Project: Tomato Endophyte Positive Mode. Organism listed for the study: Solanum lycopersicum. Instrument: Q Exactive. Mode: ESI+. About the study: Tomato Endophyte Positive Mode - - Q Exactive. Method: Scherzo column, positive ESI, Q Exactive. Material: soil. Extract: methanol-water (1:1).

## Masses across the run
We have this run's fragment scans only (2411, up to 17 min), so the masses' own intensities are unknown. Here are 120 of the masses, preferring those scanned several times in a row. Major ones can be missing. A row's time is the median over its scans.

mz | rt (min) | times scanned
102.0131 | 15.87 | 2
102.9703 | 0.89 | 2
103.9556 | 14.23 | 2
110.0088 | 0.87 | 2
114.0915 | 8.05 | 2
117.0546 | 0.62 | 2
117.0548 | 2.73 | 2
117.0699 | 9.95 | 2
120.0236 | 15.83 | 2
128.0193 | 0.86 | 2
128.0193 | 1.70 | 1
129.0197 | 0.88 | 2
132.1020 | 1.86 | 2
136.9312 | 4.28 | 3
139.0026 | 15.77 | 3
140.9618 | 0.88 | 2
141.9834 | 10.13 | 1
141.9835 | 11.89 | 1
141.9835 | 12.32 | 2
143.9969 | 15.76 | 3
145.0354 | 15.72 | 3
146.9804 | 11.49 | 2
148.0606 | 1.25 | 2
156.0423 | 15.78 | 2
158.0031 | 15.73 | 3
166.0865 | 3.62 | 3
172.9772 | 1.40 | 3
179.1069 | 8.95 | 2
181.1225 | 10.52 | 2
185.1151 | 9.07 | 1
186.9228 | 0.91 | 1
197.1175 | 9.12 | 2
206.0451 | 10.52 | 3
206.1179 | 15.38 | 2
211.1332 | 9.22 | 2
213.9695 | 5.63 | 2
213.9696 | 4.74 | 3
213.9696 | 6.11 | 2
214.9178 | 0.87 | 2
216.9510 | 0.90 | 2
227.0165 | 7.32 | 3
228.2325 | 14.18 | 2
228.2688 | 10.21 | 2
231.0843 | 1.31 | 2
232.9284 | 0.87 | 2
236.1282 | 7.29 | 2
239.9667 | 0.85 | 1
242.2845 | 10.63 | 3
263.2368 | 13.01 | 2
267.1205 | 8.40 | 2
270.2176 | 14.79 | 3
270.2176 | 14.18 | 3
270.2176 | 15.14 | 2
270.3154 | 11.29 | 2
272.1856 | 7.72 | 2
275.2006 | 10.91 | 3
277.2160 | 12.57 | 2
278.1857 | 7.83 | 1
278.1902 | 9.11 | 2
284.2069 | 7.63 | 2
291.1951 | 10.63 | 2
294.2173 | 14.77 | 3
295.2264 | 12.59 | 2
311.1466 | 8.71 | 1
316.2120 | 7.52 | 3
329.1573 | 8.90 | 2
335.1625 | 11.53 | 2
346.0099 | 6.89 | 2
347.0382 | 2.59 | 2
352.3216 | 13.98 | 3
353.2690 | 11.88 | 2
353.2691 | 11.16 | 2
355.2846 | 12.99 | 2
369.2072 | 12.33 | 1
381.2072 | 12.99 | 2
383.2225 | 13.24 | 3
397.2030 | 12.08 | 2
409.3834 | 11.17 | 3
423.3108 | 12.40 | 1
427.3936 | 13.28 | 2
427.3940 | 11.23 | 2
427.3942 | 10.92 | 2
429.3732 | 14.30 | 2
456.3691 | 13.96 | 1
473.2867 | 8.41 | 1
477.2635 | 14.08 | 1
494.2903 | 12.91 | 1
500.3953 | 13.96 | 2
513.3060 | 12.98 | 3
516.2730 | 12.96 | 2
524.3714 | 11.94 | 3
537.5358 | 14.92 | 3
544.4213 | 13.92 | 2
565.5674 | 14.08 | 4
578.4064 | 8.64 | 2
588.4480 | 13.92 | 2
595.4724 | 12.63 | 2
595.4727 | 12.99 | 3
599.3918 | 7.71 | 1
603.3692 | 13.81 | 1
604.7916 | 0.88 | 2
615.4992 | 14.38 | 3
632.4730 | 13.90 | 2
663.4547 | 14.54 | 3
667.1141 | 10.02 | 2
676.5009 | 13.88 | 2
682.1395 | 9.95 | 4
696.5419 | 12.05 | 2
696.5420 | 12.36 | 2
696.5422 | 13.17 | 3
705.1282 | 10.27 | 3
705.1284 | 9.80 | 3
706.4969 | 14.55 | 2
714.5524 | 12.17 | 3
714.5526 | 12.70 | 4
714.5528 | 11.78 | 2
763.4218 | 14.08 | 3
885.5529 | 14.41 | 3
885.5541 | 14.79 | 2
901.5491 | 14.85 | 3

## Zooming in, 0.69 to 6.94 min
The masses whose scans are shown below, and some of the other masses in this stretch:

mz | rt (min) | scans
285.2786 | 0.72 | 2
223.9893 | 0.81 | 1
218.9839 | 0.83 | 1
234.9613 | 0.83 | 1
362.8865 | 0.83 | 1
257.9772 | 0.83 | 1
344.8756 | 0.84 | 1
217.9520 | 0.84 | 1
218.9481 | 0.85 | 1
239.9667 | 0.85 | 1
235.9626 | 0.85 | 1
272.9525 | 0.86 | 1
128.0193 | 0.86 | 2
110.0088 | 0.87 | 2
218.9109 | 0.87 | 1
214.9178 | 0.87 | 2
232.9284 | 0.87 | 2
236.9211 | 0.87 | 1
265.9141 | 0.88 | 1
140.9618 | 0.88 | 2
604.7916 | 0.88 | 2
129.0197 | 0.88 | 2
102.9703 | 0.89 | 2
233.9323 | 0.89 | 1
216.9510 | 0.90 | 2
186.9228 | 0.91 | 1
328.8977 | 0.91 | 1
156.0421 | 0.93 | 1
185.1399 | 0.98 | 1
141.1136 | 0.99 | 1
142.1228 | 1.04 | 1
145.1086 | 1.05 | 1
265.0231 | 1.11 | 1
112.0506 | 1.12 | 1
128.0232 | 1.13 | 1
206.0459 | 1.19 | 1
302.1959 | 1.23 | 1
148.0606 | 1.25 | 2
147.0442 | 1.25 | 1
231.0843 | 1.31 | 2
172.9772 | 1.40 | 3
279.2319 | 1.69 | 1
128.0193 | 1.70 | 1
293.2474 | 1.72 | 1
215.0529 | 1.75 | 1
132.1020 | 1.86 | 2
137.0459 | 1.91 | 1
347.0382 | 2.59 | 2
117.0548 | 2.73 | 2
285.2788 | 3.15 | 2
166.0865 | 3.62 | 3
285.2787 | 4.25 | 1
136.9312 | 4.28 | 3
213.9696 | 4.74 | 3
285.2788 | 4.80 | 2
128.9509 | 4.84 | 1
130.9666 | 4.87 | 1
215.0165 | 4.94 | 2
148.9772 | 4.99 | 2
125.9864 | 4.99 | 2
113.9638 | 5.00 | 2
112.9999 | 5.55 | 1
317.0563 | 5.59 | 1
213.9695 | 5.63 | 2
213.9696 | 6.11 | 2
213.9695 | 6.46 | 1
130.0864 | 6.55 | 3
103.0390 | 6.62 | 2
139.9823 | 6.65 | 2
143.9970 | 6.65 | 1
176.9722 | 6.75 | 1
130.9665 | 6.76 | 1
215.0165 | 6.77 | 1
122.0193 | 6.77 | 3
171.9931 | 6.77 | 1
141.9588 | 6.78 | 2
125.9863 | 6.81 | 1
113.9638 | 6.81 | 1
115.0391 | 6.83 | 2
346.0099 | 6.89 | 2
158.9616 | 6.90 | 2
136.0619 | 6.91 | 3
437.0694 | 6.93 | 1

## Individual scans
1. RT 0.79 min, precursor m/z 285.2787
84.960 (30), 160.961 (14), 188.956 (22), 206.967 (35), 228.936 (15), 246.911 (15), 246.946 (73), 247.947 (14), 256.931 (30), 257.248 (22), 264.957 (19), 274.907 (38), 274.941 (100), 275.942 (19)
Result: Best ion formula, uncertain: C18H37O2+. Much of the strong signal is not assigned to this ion.

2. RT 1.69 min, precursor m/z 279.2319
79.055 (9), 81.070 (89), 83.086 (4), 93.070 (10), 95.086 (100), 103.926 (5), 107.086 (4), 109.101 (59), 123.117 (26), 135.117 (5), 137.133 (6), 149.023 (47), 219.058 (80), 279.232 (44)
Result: The ion is C18H31O2+. Likely class: Fatty Acyls.
Peak formulas, by exact mass:
m/z 279.232 precursor
m/z 137.133 C10H17+
m/z 135.117 C10H15+
m/z 123.117 C9H15+
m/z 109.101 C8H13+
m/z 107.086 C8H11+
m/z 95.086 C7H11+
m/z 93.070 C7H9+
m/z 83.086 C6H11+
m/z 81.070 C6H9+
m/z 79.055 C6H7+

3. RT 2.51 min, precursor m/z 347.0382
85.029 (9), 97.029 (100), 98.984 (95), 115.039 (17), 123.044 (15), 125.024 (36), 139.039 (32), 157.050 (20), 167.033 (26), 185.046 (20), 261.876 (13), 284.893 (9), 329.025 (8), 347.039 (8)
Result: Best ion formula, uncertain: C9H16O12P+.
Peak formulas, by exact mass:
m/z 347.039 precursor
m/z 329.025 C9H14O11P+
m/z 185.046 C8H9O5+
m/z 167.033 C8H7O4+
m/z 157.050 C7H9O4+
m/z 139.039 C7H7O3+
m/z 125.024 C6H5O3+
m/z 123.044 C7H7O2+
m/z 115.039 C5H7O3+
m/z 98.984 H4O4P+
m/z 97.029 C5H5O2+
m/z 85.029 C4H5O2+

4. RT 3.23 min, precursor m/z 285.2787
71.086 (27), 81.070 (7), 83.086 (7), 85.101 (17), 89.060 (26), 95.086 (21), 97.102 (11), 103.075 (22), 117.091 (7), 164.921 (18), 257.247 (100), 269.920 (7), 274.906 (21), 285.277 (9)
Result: Likely ethyl hexadecanoate, CCCCCCCCCCCCCCCC(=O)OCC or a close isomer (C18H36O2, [M+H]+). Likely class: Fatty Acyls.
Peak formulas, by exact mass:
m/z 285.277 precursor
m/z 257.247 C16H33O2+
m/z 117.091 C6H13O2+
m/z 103.075 C5H11O2+
m/z 97.102 C7H13+
m/z 95.086 C7H11+
m/z 85.101 C6H13+
m/z 83.086 C6H11+
m/z 81.070 C6H9+
m/z 71.086 C5H11+

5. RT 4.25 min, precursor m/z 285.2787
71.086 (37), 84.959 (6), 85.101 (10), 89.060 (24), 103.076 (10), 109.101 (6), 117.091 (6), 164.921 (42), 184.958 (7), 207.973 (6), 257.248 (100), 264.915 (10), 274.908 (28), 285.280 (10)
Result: [M+H]+ of C18H36O2; a weak lead is ethyl hexadecanoate, CCCCCCCCCCCCCCCC(=O)OCC or something close to it. Likely class: Fatty Acyls.
Peak formulas, by exact mass:
m/z 285.280 precursor
m/z 257.248 C16H33O2+
m/z 117.091 C6H13O2+
m/z 109.101 C8H13+
m/z 103.076 C5H11O2+
m/z 85.101 C6H13+
m/z 71.086 C5H11+

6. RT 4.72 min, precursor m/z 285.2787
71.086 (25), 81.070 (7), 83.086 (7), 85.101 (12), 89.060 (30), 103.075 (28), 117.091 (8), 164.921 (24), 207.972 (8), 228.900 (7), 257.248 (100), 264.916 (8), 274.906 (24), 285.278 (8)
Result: Likely ethyl hexadecanoate, CCCCCCCCCCCCCCCC(=O)OCC or a close isomer (C18H36O2, [M+H]+). Likely class: Fatty Acyls.
Peak formulas, by exact mass:
m/z 285.278 precursor
m/z 257.248 C16H33O2+
m/z 117.091 C6H13O2+
m/z 103.075 C5H11O2+
m/z 85.101 C6H13+
m/z 83.086 C6H11+
m/z 81.070 C6H9+
m/z 71.086 C5H11+

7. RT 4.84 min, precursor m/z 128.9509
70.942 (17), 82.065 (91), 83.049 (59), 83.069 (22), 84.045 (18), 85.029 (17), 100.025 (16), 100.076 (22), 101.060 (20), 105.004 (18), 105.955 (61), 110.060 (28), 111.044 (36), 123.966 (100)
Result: No confident match or formula.

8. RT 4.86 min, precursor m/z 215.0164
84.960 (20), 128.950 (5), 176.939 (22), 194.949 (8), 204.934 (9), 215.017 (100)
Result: Likely inorganic or metal-containing ion.

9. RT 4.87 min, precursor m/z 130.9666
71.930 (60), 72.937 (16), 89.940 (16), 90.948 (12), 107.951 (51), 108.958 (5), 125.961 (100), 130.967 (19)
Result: Likely inorganic or metal-containing ion.

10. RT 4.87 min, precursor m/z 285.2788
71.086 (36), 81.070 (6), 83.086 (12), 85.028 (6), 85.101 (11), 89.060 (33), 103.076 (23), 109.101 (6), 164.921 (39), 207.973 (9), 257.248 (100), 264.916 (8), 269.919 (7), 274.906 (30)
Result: Likely ethyl hexadecanoate, CCCCCCCCCCCCCCCC(=O)OCC or a close isomer (C18H36O2, [M+H]+). Likely class: Fatty Acyls.
Peak formulas, by exact mass:
m/z 257.248 C16H33O2+
m/z 109.101 C8H13+
m/z 103.076 C5H11O2+
m/z 85.101 C6H13+
m/z 83.086 C6H11+
m/z 81.070 C6H9+
m/z 71.086 C5H11+

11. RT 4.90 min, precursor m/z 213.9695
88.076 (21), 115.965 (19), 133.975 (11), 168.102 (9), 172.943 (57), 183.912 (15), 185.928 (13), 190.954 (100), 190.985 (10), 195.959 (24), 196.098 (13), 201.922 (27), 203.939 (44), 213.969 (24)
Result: Likely inorganic or metal-containing ion.

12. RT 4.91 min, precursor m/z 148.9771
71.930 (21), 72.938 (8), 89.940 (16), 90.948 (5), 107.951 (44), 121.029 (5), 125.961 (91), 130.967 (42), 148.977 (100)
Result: Likely iron adduct ion: FeC2H7NO3+.

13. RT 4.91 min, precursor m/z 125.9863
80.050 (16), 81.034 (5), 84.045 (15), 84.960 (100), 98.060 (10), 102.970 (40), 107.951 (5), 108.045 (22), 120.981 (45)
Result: Likely calcium adduct ion: CaC3H4NO2+.

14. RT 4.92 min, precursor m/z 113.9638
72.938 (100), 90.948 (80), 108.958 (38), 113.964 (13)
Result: Likely iron adduct ion: FeC2H4NO+.

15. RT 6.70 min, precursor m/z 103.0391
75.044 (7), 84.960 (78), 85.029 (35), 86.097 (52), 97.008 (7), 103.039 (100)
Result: Mass differences fit H2O to 85.029. By mass alone: 85.029 C4H5O2+, 75.044 C3H7O2+.

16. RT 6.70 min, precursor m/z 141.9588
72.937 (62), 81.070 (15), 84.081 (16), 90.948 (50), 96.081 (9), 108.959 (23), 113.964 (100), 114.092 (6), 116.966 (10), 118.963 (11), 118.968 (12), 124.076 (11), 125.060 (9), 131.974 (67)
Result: Likely inorganic or metal-containing ion.

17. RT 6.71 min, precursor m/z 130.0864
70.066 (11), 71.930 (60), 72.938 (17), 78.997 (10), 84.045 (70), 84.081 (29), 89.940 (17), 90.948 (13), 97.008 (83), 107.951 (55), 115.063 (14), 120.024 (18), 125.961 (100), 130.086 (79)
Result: Likely formula C6H11NO2 ([M+H]+, ion C6H12NO2+). Much of the strong signal is not assigned to this ion.

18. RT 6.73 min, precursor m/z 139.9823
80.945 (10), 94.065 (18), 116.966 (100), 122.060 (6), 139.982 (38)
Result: Likely inorganic or metal-containing ion.

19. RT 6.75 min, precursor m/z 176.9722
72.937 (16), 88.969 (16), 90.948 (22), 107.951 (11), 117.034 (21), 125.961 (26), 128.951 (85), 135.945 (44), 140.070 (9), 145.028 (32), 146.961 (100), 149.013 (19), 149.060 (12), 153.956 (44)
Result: Likely iron adduct ion: FeC4H6N2ONa+.

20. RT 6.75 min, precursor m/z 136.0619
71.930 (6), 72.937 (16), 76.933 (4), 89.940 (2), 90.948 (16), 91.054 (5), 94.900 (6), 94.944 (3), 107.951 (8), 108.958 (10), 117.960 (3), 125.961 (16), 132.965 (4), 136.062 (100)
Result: Best ion formula, uncertain: C5H6N5+.

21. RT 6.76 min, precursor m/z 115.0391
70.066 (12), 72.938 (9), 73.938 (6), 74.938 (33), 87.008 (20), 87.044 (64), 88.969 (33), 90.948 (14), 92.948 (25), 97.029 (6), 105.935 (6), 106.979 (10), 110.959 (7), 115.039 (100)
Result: Mass differences fit CO to 87.044, C2H4 to 87.008. By mass alone: 87.044 C4H7O2+, 87.008 C3H3O3+.

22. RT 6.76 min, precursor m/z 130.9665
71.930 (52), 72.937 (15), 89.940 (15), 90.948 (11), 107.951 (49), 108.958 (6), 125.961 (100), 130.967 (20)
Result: Likely inorganic or metal-containing ion.

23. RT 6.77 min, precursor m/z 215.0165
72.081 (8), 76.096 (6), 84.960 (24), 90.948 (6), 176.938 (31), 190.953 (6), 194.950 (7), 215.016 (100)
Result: Likely inorganic or metal-containing ion.

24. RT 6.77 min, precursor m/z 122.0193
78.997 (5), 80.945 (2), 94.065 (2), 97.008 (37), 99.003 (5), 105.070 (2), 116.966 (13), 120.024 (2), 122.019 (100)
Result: No annotation.

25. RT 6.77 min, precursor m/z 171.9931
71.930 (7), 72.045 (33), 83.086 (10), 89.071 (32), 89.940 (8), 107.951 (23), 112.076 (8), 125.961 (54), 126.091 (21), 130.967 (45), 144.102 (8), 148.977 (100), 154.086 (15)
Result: Likely iron adduct ion: FeC4H8N2O2+.

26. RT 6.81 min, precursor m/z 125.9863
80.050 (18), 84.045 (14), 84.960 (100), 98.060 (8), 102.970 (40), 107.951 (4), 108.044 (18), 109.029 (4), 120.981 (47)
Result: Likely calcium adduct ion: CaC3H4NO2+.

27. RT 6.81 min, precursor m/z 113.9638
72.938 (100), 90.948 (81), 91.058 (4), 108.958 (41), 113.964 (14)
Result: Likely iron adduct ion: FeC2H4NO+.

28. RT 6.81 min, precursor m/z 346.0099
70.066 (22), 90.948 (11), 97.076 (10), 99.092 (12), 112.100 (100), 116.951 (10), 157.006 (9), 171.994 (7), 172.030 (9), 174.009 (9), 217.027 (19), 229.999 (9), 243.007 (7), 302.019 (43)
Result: Mass differences fit CO2 to 302.019. By mass alone: 99.092 C5H11N2+, 97.076 C5H9N2+, 70.066 C4H8N+.

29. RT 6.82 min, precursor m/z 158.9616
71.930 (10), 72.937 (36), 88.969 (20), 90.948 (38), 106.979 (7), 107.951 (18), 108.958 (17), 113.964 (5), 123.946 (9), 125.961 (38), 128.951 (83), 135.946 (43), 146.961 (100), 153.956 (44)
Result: Likely salt cluster ion.

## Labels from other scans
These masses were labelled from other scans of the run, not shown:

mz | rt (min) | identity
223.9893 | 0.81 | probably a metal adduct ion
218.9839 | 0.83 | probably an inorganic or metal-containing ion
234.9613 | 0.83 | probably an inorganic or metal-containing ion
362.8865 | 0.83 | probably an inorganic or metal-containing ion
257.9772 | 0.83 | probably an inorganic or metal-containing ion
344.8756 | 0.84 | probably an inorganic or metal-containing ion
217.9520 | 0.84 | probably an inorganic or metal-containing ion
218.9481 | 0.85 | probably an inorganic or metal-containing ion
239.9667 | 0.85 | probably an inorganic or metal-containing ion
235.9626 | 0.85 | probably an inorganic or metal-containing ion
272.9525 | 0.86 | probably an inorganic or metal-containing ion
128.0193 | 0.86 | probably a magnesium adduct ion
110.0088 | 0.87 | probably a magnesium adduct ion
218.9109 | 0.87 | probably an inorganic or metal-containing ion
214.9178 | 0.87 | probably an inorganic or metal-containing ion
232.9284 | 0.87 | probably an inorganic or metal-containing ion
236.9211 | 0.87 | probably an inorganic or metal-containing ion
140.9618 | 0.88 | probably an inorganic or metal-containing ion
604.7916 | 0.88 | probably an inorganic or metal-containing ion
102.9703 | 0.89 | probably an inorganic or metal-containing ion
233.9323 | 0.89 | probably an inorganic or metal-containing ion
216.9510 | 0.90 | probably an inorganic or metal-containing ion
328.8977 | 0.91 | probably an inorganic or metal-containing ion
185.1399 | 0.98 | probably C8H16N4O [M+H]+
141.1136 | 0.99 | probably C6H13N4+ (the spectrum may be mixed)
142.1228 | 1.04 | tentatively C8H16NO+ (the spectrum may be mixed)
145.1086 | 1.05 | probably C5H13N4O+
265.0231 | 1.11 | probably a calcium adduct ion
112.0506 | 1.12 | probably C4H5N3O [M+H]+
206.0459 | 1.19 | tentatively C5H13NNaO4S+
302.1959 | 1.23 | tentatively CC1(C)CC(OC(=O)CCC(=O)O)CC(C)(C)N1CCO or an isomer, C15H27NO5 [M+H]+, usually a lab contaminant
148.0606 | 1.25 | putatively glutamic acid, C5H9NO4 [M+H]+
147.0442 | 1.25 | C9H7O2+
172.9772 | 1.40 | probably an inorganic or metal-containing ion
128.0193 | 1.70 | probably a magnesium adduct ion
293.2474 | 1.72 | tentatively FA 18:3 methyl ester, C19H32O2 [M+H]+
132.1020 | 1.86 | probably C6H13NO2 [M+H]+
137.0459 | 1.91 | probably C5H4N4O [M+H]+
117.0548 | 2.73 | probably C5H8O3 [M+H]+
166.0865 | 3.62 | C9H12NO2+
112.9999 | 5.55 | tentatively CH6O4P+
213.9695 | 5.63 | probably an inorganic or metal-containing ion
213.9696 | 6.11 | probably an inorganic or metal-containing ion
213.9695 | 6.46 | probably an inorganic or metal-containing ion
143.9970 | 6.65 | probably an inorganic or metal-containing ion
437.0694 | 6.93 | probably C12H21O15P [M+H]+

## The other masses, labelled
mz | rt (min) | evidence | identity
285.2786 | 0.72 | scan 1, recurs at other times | tentatively C18H37O2+ (the spectrum may be mixed) (perhaps background, or a peak's tail)
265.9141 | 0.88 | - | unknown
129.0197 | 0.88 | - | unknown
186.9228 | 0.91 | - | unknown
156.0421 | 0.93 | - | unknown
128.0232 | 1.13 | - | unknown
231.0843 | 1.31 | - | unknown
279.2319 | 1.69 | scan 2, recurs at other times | C18H31O2+ (perhaps background, or a peak's tail)
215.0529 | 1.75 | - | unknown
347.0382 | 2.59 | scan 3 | tentatively C9H16O12P+
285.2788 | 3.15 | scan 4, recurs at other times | likely ethyl hexadecanoate or an isomer, C18H36O2 [M+H]+ (perhaps background, or a peak's tail)
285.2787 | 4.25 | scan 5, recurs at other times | tentatively ethyl hexadecanoate or an isomer, C18H36O2 [M+H]+ (perhaps background, or a peak's tail)
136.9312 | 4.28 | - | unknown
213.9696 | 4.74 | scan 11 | probably an inorganic or metal-containing ion
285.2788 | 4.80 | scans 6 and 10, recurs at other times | likely ethyl hexadecanoate or an isomer, C18H36O2 [M+H]+ (perhaps background, or a peak's tail)
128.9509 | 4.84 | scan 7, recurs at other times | unknown (perhaps background, or a peak's tail)
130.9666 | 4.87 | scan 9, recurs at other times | probably an inorganic or metal-containing ion (perhaps background, or a peak's tail)
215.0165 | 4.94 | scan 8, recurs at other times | probably an inorganic or metal-containing ion (perhaps background, or a peak's tail)
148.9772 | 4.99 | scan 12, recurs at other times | probably an iron adduct ion (perhaps background, or a peak's tail)
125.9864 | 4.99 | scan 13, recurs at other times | probably a calcium adduct ion (perhaps background, or a peak's tail)
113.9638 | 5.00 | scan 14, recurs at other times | probably an iron adduct ion (perhaps background, or a peak's tail)
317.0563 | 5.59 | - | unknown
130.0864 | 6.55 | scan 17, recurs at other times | probably C6H11NO2 [M+H]+ (the spectrum may be mixed) (perhaps background, or a peak's tail)
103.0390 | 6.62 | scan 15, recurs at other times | unknown (perhaps background, or a peak's tail)
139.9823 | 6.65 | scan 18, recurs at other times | probably an inorganic or metal-containing ion (perhaps background, or a peak's tail)
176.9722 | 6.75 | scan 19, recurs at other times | probably an iron adduct ion (perhaps background, or a peak's tail)
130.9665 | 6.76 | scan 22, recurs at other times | probably an inorganic or metal-containing ion (perhaps background, or a peak's tail)
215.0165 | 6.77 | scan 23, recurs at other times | probably an inorganic or metal-containing ion (perhaps background, or a peak's tail)
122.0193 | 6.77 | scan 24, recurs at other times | unknown (perhaps background, or a peak's tail)
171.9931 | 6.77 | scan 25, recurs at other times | probably an iron adduct ion (perhaps background, or a peak's tail)
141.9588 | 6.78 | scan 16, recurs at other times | probably an inorganic or metal-containing ion (perhaps background, or a peak's tail)
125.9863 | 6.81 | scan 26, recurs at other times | probably a calcium adduct ion (perhaps background, or a peak's tail)
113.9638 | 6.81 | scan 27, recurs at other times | probably an iron adduct ion (perhaps background, or a peak's tail)
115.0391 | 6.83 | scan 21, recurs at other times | unknown (perhaps background, or a peak's tail)
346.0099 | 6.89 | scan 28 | unknown
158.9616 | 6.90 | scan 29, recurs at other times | probably a salt cluster ion (perhaps background, or a peak's tail)
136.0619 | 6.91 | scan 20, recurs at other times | tentatively C5H6N5+ (perhaps background, or a peak's tail)